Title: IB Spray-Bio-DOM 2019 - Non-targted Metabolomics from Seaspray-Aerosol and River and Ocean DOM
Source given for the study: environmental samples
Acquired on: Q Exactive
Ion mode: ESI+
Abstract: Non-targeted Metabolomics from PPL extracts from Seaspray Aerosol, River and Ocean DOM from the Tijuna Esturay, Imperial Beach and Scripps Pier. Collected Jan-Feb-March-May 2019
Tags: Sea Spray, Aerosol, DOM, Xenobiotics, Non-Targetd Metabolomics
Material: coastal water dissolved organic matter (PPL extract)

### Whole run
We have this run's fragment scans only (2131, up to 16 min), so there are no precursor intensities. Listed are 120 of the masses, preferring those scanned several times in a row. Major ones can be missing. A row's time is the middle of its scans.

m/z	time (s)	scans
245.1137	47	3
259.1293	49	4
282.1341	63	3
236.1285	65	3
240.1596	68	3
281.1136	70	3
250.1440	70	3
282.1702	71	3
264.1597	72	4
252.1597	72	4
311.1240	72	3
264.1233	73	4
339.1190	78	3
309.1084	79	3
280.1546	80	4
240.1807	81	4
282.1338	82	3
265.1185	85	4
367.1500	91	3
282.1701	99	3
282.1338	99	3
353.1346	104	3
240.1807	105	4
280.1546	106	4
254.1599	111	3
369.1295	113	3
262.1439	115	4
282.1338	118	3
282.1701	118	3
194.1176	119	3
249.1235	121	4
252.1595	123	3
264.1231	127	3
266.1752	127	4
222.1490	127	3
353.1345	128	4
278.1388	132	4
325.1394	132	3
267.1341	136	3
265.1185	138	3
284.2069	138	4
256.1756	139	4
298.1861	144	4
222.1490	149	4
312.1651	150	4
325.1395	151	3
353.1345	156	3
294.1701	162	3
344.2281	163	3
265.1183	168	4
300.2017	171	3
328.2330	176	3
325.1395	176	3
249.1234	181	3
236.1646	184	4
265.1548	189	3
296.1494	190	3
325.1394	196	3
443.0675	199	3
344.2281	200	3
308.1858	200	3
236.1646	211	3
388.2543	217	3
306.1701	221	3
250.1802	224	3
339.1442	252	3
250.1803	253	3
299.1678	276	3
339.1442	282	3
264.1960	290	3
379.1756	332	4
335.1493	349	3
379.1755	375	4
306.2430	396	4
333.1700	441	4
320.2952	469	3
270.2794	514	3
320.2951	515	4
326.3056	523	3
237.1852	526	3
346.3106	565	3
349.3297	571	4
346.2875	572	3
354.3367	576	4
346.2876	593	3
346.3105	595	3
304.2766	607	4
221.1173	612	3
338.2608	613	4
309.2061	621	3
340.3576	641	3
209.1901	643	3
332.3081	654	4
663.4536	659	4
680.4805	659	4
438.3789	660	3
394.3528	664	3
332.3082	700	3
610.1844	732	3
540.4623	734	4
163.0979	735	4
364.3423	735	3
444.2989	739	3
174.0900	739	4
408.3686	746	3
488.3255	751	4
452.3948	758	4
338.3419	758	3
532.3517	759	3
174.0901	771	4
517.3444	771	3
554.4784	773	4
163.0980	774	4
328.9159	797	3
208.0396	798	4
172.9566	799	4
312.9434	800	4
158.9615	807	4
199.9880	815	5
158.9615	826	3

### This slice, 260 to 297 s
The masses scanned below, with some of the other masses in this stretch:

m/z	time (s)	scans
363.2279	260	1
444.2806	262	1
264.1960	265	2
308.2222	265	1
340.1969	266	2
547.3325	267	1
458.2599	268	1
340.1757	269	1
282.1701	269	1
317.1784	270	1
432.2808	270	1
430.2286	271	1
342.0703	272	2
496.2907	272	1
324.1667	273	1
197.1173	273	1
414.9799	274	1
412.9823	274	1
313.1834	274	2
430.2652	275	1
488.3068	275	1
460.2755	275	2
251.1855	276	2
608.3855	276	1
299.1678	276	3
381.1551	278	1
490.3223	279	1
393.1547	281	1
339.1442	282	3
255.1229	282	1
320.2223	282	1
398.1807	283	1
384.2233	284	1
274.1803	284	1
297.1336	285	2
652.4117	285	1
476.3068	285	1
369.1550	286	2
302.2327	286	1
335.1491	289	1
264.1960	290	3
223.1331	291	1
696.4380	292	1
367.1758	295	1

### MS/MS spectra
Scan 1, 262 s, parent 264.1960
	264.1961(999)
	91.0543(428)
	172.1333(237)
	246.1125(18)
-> Composition C16H26NO2+; not identified further. Confidence 1.00.
Peaks: 91.0543: C7H7+ | 172.1333: C9H18NO2+ loss of C7H8 | 264.1961: precursor

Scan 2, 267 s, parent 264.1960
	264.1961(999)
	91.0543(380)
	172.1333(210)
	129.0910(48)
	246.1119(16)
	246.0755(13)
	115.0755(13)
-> Composition C16H26NO2+; not identified further. Confidence 1.00.
Peaks: 91.0543: C7H7+ | 129.0910: C7H13O2+ | 172.1333: C9H18NO2+ loss of C7H8 | 264.1961: precursor

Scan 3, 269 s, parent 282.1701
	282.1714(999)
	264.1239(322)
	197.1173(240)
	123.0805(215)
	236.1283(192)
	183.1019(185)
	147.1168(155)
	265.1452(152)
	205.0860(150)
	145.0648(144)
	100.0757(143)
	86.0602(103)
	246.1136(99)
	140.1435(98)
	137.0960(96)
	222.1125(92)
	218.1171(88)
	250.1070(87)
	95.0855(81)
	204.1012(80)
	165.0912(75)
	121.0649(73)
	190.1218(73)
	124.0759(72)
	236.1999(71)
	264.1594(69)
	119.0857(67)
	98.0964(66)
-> Composition C15H24NO4+; not identified further. Confidence 0.99.
Peaks: 86.0602: C4H8NO+ | 95.0855: C7H11+ | 98.0964: C6H12N+ | 100.0757: C5H10NO+ | 119.0857: C9H11+ | 121.0649: C8H9O+ | 123.0805: C8H11O+ | 124.0759: C7H10NO+ | 137.0960: C9H13O+ | 140.1435: C9H18N+ | 145.0648: C10H9O+ | 147.1168: C11H15+ | 165.0912: C10H13O2+ | 183.1019: C10H15O3+ loss of C5H9NO | 190.1218: C12H16NO+ loss of C3H8O3 | 197.1173: C11H17O3+ loss of C4H7NO | 204.1012: C12H14NO2+ | 205.0860: C12H13O3+ | 218.1171: C13H16NO2+ | 222.1125: C12H16NO3+ loss of C3H8O | 236.1283: C13H18NO3+ loss of C2H6O | 264.1594: C15H22NO3+ loss of H2O | 282.1714: precursor

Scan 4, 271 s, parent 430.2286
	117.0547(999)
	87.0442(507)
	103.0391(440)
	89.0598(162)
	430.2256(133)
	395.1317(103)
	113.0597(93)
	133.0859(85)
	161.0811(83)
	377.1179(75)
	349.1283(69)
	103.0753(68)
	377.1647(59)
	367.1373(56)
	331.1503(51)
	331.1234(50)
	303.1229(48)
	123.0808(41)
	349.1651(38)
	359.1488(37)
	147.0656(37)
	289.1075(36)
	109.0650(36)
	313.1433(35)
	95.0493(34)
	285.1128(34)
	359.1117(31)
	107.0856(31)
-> Likely formula C17H32O11 ([M+NH4]+, ion C17H36NO11+). Confidence 0.97. Class: Carboxylic acids and derivatives.
Possible structures for C17H32O11 [M+NH4]+ (probability): COC(=O)COCCOCCOCCOCCOCCOCCOCC(=O)O 0.44 | none of these 0.56
Peaks: 87.0442: C4H7O2+ | 89.0598: C4H9O2+ | 103.0391: C4H7O3+ | 103.0753: C5H11O2+ | 113.0597: C6H9O2+ | 117.0547: C5H9O3+ | 123.0808: C8H11O+ | 133.0859: C6H13O3+ | 161.0811: C7H13O4+ | 331.1234: C11H23O11+ loss of C6H13N | 430.2256: precursor

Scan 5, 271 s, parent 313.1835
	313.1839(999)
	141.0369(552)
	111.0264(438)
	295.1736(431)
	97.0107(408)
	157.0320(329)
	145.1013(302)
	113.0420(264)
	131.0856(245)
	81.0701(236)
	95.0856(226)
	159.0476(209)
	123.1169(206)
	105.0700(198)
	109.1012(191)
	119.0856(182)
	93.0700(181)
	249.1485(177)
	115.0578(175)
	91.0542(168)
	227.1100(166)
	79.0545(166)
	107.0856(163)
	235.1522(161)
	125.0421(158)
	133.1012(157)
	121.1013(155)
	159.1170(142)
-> Ion formula probably C17H29O3S+. Confidence 0.85.
Peaks: 79.0545: C6H7+ | 81.0701: C6H9+ | 91.0542: C7H7+ | 93.0700: C7H9+ | 95.0856: C7H11+ | 97.0107: C5H5S+ | 105.0700: C8H9+ | 107.0856: C8H11+ | 109.1012: C8H13+ | 111.0264: C6H7S+ | 113.0420: C6H9S+ | 115.0578: C6H11S+ | 119.0856: C9H11+ | 121.1013: C9H13+ | 123.1169: C9H15+ | 125.0421: C7H9S+ | 131.0856: C10H11+ | 133.1012: C10H13+ | 141.0369: C7H9OS+ | 145.1013: C11H13+ | 157.0320: C7H9O2S+ | 159.0476: C7H11O2S+ | 159.1170: C12H15+ | 227.1100: C12H19O2S+ loss of C5H10O | 235.1522: C15H23S+ loss of C2H6O3 | 249.1485: C15H21O3+ | 295.1736: C17H27O2S+ loss of H2O | 313.1839: precursor

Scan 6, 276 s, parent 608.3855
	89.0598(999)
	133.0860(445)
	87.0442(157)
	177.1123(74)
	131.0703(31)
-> C26H54O14, seen as [M+NH4]+; assigned to HO-PEG13-OH, OCCOCCOCCOCCOCCOCCOCCOCCOCCOCCOCCOCCOCCO. Confidence 0.97. Class: Organooxygen compounds.
Possible structures for C26H54O14 [M+NH4]+ (probability): HO-PEG13-OH, OCCOCCOCCOCCOCCOCCOCCOCCOCCOCCOCCOCCOCCO 0.97 | none of these 0.03
Peaks: 87.0442: C4H7O2+ | 89.0598: C4H9O2+ (piece *CCOCCO) | 133.0860: C6H13O3+ (piece *CCOCCOCCO) | 177.1123: C8H17O4+ (piece *CCOCCOCCOCCO)

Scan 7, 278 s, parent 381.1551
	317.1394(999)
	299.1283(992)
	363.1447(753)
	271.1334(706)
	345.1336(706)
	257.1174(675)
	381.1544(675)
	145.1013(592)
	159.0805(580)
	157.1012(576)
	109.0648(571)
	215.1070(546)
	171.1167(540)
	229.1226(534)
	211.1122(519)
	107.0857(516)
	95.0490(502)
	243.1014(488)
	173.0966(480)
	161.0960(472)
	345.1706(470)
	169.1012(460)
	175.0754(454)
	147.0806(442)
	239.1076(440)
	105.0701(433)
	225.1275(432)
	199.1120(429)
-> Likely formula C19H24O8 ([M+H]+, ion C19H25O8+). Confidence 0.97.
Peaks: 95.0490: C6H7O+ | 105.0701: C8H9+ | 107.0857: C8H11+ | 109.0648: C7H9O+ | 145.1013: C11H13+ | 147.0806: C10H11O+ | 157.1012: C12H13+ | 159.0805: C11H11O+ | 161.0960: C11H13O+ | 169.1012: C13H13+ | 171.1167: C13H15+ | 173.0966: C12H13O+ | 175.0754: C11H11O2+ | 199.1120: C14H15O+ | 211.1122: C15H15O+ | 215.1070: C14H15O2+ | 225.1275: C16H17O+ | 229.1226: C15H17O2+ | 239.1076: C16H15O2+ | 243.1014: C15H15O3+ | 257.1174: C16H17O3+ | 271.1334: C17H19O3+ | 299.1283: C18H19O4+ | 317.1394: C18H21O5+ loss of CH2O2 + H2O | 345.1336: C19H21O6+ loss of 2 H2O | 363.1447: C19H23O7+ loss of H2O | 381.1544: precursor

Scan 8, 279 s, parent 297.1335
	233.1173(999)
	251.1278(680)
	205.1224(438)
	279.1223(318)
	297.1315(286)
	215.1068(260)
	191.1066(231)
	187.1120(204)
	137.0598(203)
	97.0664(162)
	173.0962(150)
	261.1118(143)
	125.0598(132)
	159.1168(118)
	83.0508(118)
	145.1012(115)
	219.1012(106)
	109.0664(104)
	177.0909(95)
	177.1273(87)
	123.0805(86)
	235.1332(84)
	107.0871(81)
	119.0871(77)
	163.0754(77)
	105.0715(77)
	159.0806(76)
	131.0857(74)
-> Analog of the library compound (CC(C(=O)O)=C1CCC2(C)CCC(=O)C(C)C2C1=O); mass difference +31.9898, +O2. Ion C15H21O6+, neutral C15H20O6. Treat the relationship as a lead only.
Peaks: 123.0805: C8H11O+ | 125.0598: C7H9O2+ | 131.0857: C10H11+ | 137.0598: C8H9O2+ | 145.1012: C11H13+ | 159.0806: C11H11O+ | 159.1168: C12H15+ | 163.0754: C10H11O2+ | 173.0962: C12H13O+ | 177.0909: C11H13O2+ | 177.1273: C12H17O+ | 191.1066: C12H15O2+ | 205.1224: C13H17O2+ loss of C2H4O4 | 215.1068: C14H15O2+ | 233.1173: C14H17O3+ loss of CH2O2 + H2O | 251.1278: C14H19O4+ loss of CH2O2 | 261.1118: C15H17O4+ loss of 2 H2O | 279.1223: C15H19O5+ loss of H2O | 297.1315: precursor

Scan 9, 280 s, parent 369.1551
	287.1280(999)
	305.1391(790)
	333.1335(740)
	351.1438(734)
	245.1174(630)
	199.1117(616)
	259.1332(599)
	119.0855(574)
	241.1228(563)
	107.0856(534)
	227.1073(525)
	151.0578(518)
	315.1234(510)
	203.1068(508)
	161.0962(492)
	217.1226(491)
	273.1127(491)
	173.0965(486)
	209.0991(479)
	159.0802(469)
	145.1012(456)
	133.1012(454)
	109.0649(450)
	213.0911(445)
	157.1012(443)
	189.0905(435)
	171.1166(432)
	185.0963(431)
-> Likely formula C18H24O8 ([M+H]+, ion C18H25O8+). Confidence 0.93.
Peaks: 107.0856: C8H11+ | 109.0649: C7H9O+ | 119.0855: C9H11+ | 133.1012: C10H13+ | 145.1012: C11H13+ | 157.1012: C12H13+ | 159.0802: C11H11O+ | 161.0962: C11H13O+ | 171.1166: C13H15+ | 173.0965: C12H13O+ | 185.0963: C13H13O+ | 189.0905: C12H13O2+ | 199.1117: C14H15O+ | 203.1068: C13H15O2+ | 217.1226: C14H17O2+ | 227.1073: C15H15O2+ | 241.1228: C16H17O2+ | 245.1174: C15H17O3+ | 259.1332: C16H19O3+ | 273.1127: C16H17O4+ | 287.1280: C17H19O4+ | 305.1391: C17H21O5+ loss of CH2O2 + H2O | 315.1234: C18H19O5+ loss of 3 H2O | 333.1335: C18H21O6+ loss of 2 H2O | 351.1438: C18H23O7+ loss of H2O

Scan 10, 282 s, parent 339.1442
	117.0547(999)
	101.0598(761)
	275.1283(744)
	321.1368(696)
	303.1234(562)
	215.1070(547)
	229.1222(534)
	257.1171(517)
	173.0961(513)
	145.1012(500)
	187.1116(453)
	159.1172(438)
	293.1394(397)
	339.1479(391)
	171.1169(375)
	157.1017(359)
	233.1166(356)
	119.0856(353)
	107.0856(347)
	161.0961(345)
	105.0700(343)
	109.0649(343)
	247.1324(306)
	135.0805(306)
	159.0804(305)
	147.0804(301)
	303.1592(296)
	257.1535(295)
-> Likely formula C17H22O7 ([M+H]+, ion C17H23O7+). Confidence 0.84.
Peaks: 101.0598: C5H9O2+ | 105.0700: C8H9+ | 107.0856: C8H11+ | 109.0649: C7H9O+ | 117.0547: C5H9O3+ | 119.0856: C9H11+ | 135.0805: C9H11O+ | 145.1012: C11H13+ | 147.0804: C10H11O+ | 157.1017: C12H13+ | 159.0804: C11H11O+ | 159.1172: C12H15+ | 161.0961: C11H13O+ | 171.1169: C13H15+ | 173.0961: C12H13O+ | 187.1116: C13H15O+ | 215.1070: C14H15O2+ | 229.1222: C15H17O2+ | 233.1166: C14H17O3+ | 247.1324: C15H19O3+ loss of C2H4O4 | 257.1171: C16H17O3+ | 275.1283: C16H19O4+ loss of CH2O2 + H2O | 293.1394: C16H21O5+ loss of CH2O2 | 303.1234: C17H19O5+ loss of 2 H2O | 339.1479: precursor

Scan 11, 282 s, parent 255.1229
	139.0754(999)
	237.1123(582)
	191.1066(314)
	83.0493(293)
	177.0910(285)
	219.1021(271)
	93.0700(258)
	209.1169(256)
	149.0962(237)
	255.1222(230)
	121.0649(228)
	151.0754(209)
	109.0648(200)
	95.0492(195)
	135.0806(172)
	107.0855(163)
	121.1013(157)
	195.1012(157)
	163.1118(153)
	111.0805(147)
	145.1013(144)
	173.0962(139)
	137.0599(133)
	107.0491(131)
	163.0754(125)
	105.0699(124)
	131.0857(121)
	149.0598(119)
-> Likely formula C13H18O5 ([M+H]+, ion C13H19O5+). Confidence 0.89.
Peaks: 83.0493: C5H7O+ | 93.0700: C7H9+ | 95.0492: C6H7O+ | 105.0699: C8H9+ | 107.0491: C7H7O+ | 107.0855: C8H11+ | 109.0648: C7H9O+ | 111.0805: C7H11O+ | 121.0649: C8H9O+ | 121.1013: C9H13+ | 131.0857: C10H11+ | 135.0806: C9H11O+ | 137.0599: C8H9O2+ | 139.0754: C8H11O2+ | 145.1013: C11H13+ | 149.0598: C9H9O2+ | 149.0962: C10H13O+ | 151.0754: C9H11O2+ | 163.0754: C10H11O2+ loss of C3H8O3 | 163.1118: C11H15O+ loss of C2H4O4 | 173.0962: C12H13O+ | 177.0910: C11H13O2+ loss of C2H6O3 | 191.1066: C12H15O2+ loss of CH2O2 + H2O | 195.1012: C11H15O3+ loss of C2H4O2 | 209.1169: C12H17O3+ loss of CH2O2 | 219.1021: C13H15O3+ loss of 2 H2O | 237.1123: C13H17O4+ loss of H2O | 255.1222: precursor

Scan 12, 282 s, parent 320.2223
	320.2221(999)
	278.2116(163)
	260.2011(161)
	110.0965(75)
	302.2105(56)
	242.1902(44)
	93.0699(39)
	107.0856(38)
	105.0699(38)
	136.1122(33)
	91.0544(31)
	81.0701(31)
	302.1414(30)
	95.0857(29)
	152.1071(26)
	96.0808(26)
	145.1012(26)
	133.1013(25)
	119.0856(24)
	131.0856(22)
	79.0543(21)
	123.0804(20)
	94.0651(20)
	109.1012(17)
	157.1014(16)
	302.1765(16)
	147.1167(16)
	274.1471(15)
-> Composition C19H30NO3+; not identified further. Confidence 1.00.
Peaks: 79.0543: C6H7+ | 81.0701: C6H9+ | 91.0544: C7H7+ | 93.0699: C7H9+ | 94.0651: C6H8N+ | 95.0857: C7H11+ | 96.0808: C6H10N+ | 105.0699: C8H9+ | 107.0856: C8H11+ | 109.1012: C8H13+ | 110.0965: C7H12N+ | 119.0856: C9H11+ | 123.0804: C8H11O+ | 131.0856: C10H11+ | 133.1013: C10H13+ | 136.1122: C9H14N+ | 145.1012: C11H13+ | 147.1167: C11H15+ | 152.1071: C9H14NO+ | 157.1014: C12H13+ | 242.1902: C17H24N+ loss of C2H6O3 | 260.2011: C17H26NO+ loss of C2H4O2 | 278.2116: C17H28NO2+ loss of C2H2O | 320.2221: precursor

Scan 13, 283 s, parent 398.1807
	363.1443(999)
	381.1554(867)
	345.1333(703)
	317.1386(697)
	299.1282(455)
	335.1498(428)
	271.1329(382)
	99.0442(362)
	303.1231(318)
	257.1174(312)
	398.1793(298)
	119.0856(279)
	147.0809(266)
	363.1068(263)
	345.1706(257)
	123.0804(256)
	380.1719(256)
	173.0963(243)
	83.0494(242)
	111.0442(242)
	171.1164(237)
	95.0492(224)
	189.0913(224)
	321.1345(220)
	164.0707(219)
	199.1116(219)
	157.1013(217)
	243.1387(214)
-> Composition C19H28NO8+; not identified further. Confidence 0.98.
Peaks: 83.0494: C5H7O+ | 95.0492: C6H7O+ | 99.0442: C5H7O2+ | 111.0442: C6H7O2+ | 119.0856: C9H11+ | 123.0804: C8H11O+ | 147.0809: C10H11O+ | 157.1013: C12H13+ | 164.0707: C9H10NO2+ | 171.1164: C13H15+ | 173.0963: C12H13O+ | 189.0913: C12H13O2+ | 199.1116: C14H15O+ | 243.1387: C16H19O2+ | 257.1174: C16H17O3+ | 271.1329: C17H19O3+ | 299.1282: C18H19O4+ | 303.1231: C17H19O5+ | 317.1386: C18H21O5+ | 335.1498: C18H23O6+ loss of CH5NO2 | 345.1333: C19H21O6+ loss of 2 H2O + NH3 | 363.1443: C19H23O7+ loss of H2O + NH3 | 381.1554: C19H25O8+ loss of NH3 | 398.1793: precursor

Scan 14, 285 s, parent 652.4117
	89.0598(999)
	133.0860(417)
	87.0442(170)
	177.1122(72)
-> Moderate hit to HO-PEG14-OH, OCCOCCOCCOCCOCCOCCOCCOCCOCCOCCOCCOCCOCCOCCO; C28H58O15 as [M+NH4]+. The formula is firmer than the structure.
Peaks: 87.0442: C4H7O2+ | 89.0598: C4H9O2+ | 133.0860: C6H13O3+ | 177.1122: C8H17O4+

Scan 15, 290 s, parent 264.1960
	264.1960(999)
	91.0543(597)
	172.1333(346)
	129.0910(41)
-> Composition C16H26NO2+; not identified further. Confidence 1.00.
Peaks: 91.0543: C7H7+ | 129.0910: C7H13O2+ | 172.1333: C9H18NO2+ loss of C7H8 | 264.1960: precursor

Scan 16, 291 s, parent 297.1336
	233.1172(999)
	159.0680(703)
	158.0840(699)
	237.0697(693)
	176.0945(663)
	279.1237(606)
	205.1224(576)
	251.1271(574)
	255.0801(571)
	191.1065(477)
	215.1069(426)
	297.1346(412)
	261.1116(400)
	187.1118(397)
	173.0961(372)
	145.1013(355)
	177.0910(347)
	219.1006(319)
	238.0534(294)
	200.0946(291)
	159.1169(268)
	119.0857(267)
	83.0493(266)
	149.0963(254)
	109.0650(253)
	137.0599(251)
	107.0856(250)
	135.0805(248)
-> Likely formula C15H20O6 ([M+H]+, ion C15H21O6+). Confidence 0.95.
Peaks: 83.0493: C5H7O+ | 107.0856: C8H11+ | 109.0650: C7H9O+ | 119.0857: C9H11+ | 135.0805: C9H11O+ | 137.0599: C8H9O2+ | 145.1013: C11H13+ | 149.0963: C10H13O+ | 159.1169: C12H15+ | 173.0961: C12H13O+ | 177.0910: C11H13O2+ | 187.1118: C13H15O+ | 191.1065: C12H15O2+ | 205.1224: C13H17O2+ loss of C2H4O4 | 215.1069: C14H15O2+ | 233.1172: C14H17O3+ loss of CH2O2 + H2O | 251.1271: C14H19O4+ loss of CH2O2 | 261.1116: C15H17O4+ loss of 2 H2O | 279.1237: C15H19O5+ loss of H2O | 297.1346: precursor

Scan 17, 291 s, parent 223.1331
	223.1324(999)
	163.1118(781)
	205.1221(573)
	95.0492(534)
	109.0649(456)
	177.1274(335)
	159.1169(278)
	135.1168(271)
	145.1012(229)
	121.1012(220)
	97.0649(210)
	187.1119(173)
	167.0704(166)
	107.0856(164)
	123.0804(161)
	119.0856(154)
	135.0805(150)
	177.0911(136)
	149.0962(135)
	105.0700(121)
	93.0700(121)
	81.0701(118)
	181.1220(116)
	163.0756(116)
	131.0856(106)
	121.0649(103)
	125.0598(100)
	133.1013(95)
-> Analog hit: 2-(6-hydroxy-6-methyloctyl)-2H-furan-5-one | CCC(C)(O)CCCCCC1C=CC(=O)O1 | [M+H-H2O]+ | delta +13.9793 | +O -H2. That gives C13H19O3+. The scaffold is a hypothesis.
Peaks: 81.0701: C6H9+ | 93.0700: C7H9+ | 95.0492: C6H7O+ | 97.0649: C6H9O+ | 105.0700: C8H9+ | 107.0856: C8H11+ | 109.0649: C7H9O+ | 119.0856: C9H11+ | 121.0649: C8H9O+ | 121.1012: C9H13+ | 123.0804: C8H11O+ | 125.0598: C7H9O2+ loss of C6H10O | 131.0856: C10H11+ loss of C3H8O3 | 133.1013: C10H13+ loss of C3H6O3 | 135.0805: C9H11O+ loss of C4H8O2 | 135.1168: C10H15+ loss of C3H4O3 | 145.1012: C11H13+ loss of C2H6O3 | 149.0962: C10H13O+ loss of C3H6O2 | 163.0756: C10H11O2+ loss of C3H8O | 163.1118: C11H15O+ loss of C2H4O2 | 167.0704: C9H11O3+ loss of C4H8 | 177.1274: C12H17O+ loss of CH2O2 | 187.1119: C13H15O+ loss of 2 H2O | 205.1221: C13H17O2+ loss of H2O | 223.1324: precursor

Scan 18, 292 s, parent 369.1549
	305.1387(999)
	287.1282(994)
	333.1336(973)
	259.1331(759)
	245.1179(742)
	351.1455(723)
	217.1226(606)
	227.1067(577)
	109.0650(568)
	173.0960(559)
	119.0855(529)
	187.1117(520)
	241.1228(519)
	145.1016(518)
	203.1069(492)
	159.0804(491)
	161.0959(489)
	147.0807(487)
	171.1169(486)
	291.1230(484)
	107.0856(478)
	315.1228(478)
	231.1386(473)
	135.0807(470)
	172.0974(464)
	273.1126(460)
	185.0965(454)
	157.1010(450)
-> Likely formula C18H24O8 ([M+H]+, ion C18H25O8+). Confidence 0.95.
Peaks: 107.0856: C8H11+ | 109.0650: C7H9O+ | 119.0855: C9H11+ | 135.0807: C9H11O+ | 145.1016: C11H13+ | 147.0807: C10H11O+ | 157.1010: C12H13+ | 159.0804: C11H11O+ | 161.0959: C11H13O+ | 171.1169: C13H15+ | 173.0960: C12H13O+ | 185.0965: C13H13O+ | 187.1117: C13H15O+ | 203.1069: C13H15O2+ | 217.1226: C14H17O2+ | 227.1067: C15H15O2+ | 231.1386: C15H19O2+ | 241.1228: C16H17O2+ | 245.1179: C15H17O3+ | 259.1331: C16H19O3+ | 273.1126: C16H17O4+ | 287.1282: C17H19O4+ | 291.1230: C16H19O5+ loss of C2H6O3 | 305.1387: C17H21O5+ loss of CH2O2 + H2O | 315.1228: C18H19O5+ loss of 3 H2O | 333.1336: C18H21O6+ loss of 2 H2O

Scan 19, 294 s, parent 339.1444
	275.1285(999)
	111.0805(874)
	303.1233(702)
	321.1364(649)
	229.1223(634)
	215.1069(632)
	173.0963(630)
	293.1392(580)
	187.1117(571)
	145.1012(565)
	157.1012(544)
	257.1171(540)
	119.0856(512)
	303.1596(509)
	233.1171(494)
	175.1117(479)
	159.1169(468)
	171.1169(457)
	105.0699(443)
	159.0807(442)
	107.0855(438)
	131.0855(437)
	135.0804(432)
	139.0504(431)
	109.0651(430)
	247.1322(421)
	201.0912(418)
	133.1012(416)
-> Likely formula C17H22O7 ([M+H]+, ion C17H23O7+). Confidence 0.93.
Peaks: 105.0699: C8H9+ | 107.0855: C8H11+ | 109.0651: C7H9O+ | 111.0805: C7H11O+ | 119.0856: C9H11+ | 131.0855: C10H11+ | 133.1012: C10H13+ | 135.0804: C9H11O+ | 145.1012: C11H13+ | 157.1012: C12H13+ | 159.0807: C11H11O+ | 159.1169: C12H15+ | 171.1169: C13H15+ | 173.0963: C12H13O+ | 175.1117: C12H15O+ | 187.1117: C13H15O+ | 201.0912: C13H13O2+ | 215.1069: C14H15O2+ | 229.1223: C15H17O2+ | 233.1171: C14H17O3+ | 247.1322: C15H19O3+ loss of C2H4O4 | 257.1171: C16H17O3+ | 275.1285: C16H19O4+ loss of CH2O2 + H2O | 293.1392: C16H21O5+ loss of CH2O2 | 303.1233: C17H19O5+ loss of 2 H2O

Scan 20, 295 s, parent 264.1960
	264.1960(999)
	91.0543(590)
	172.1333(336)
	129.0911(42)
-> Composition C16H26NO2+; not identified further. Confidence 1.00.
Peaks: 91.0543: C7H7+ | 129.0911: C7H13O2+ | 172.1333: C9H18NO2+ loss of C7H8 | 264.1960: precursor

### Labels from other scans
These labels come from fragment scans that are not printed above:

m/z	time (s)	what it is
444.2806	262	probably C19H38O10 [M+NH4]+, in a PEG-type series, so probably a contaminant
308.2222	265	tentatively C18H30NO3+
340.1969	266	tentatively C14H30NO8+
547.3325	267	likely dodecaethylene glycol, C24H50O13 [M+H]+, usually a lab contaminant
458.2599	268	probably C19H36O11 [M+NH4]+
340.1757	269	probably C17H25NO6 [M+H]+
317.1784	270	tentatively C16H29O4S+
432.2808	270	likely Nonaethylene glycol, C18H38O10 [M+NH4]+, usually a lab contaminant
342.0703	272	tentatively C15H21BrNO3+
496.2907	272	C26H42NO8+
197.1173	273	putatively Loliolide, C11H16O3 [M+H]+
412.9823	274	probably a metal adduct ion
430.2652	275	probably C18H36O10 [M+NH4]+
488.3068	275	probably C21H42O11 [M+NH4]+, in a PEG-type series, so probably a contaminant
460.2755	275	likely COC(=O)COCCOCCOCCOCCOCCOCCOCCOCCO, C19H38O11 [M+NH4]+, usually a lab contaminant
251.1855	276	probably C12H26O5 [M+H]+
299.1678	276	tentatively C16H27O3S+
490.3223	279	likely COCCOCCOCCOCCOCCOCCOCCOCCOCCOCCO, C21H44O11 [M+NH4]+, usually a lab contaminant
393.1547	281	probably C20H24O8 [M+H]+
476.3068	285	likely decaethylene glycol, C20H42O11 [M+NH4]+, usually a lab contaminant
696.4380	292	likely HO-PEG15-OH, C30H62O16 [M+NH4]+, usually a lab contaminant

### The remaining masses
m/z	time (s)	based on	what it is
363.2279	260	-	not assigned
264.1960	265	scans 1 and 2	C16H26NO2+
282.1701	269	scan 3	C15H24NO4+
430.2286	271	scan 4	probably C17H32O11 [M+NH4]+
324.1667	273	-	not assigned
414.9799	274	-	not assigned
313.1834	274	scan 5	tentatively C17H29O3S+
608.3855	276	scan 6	HO-PEG13-OH, C26H54O14 [M+NH4]+, usually a lab contaminant
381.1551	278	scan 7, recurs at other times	probably C19H24O8 [M+H]+ (perhaps background, or a peak's tail)
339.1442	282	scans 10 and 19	probably C17H22O7 [M+H]+
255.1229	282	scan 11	probably C13H18O5 [M+H]+
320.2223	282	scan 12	C19H30NO3+
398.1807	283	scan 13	C19H28NO8+
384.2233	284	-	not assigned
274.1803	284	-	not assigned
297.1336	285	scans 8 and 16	probably C15H20O6 [M+H]+
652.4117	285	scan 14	tentatively HO-PEG14-OH or an isomer, C28H58O15 [M+NH4]+, usually a lab contaminant
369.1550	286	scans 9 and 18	probably C18H24O8 [M+H]+
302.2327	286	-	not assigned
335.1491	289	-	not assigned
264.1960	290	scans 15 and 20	C16H26NO2+
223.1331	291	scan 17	C13H19O3+
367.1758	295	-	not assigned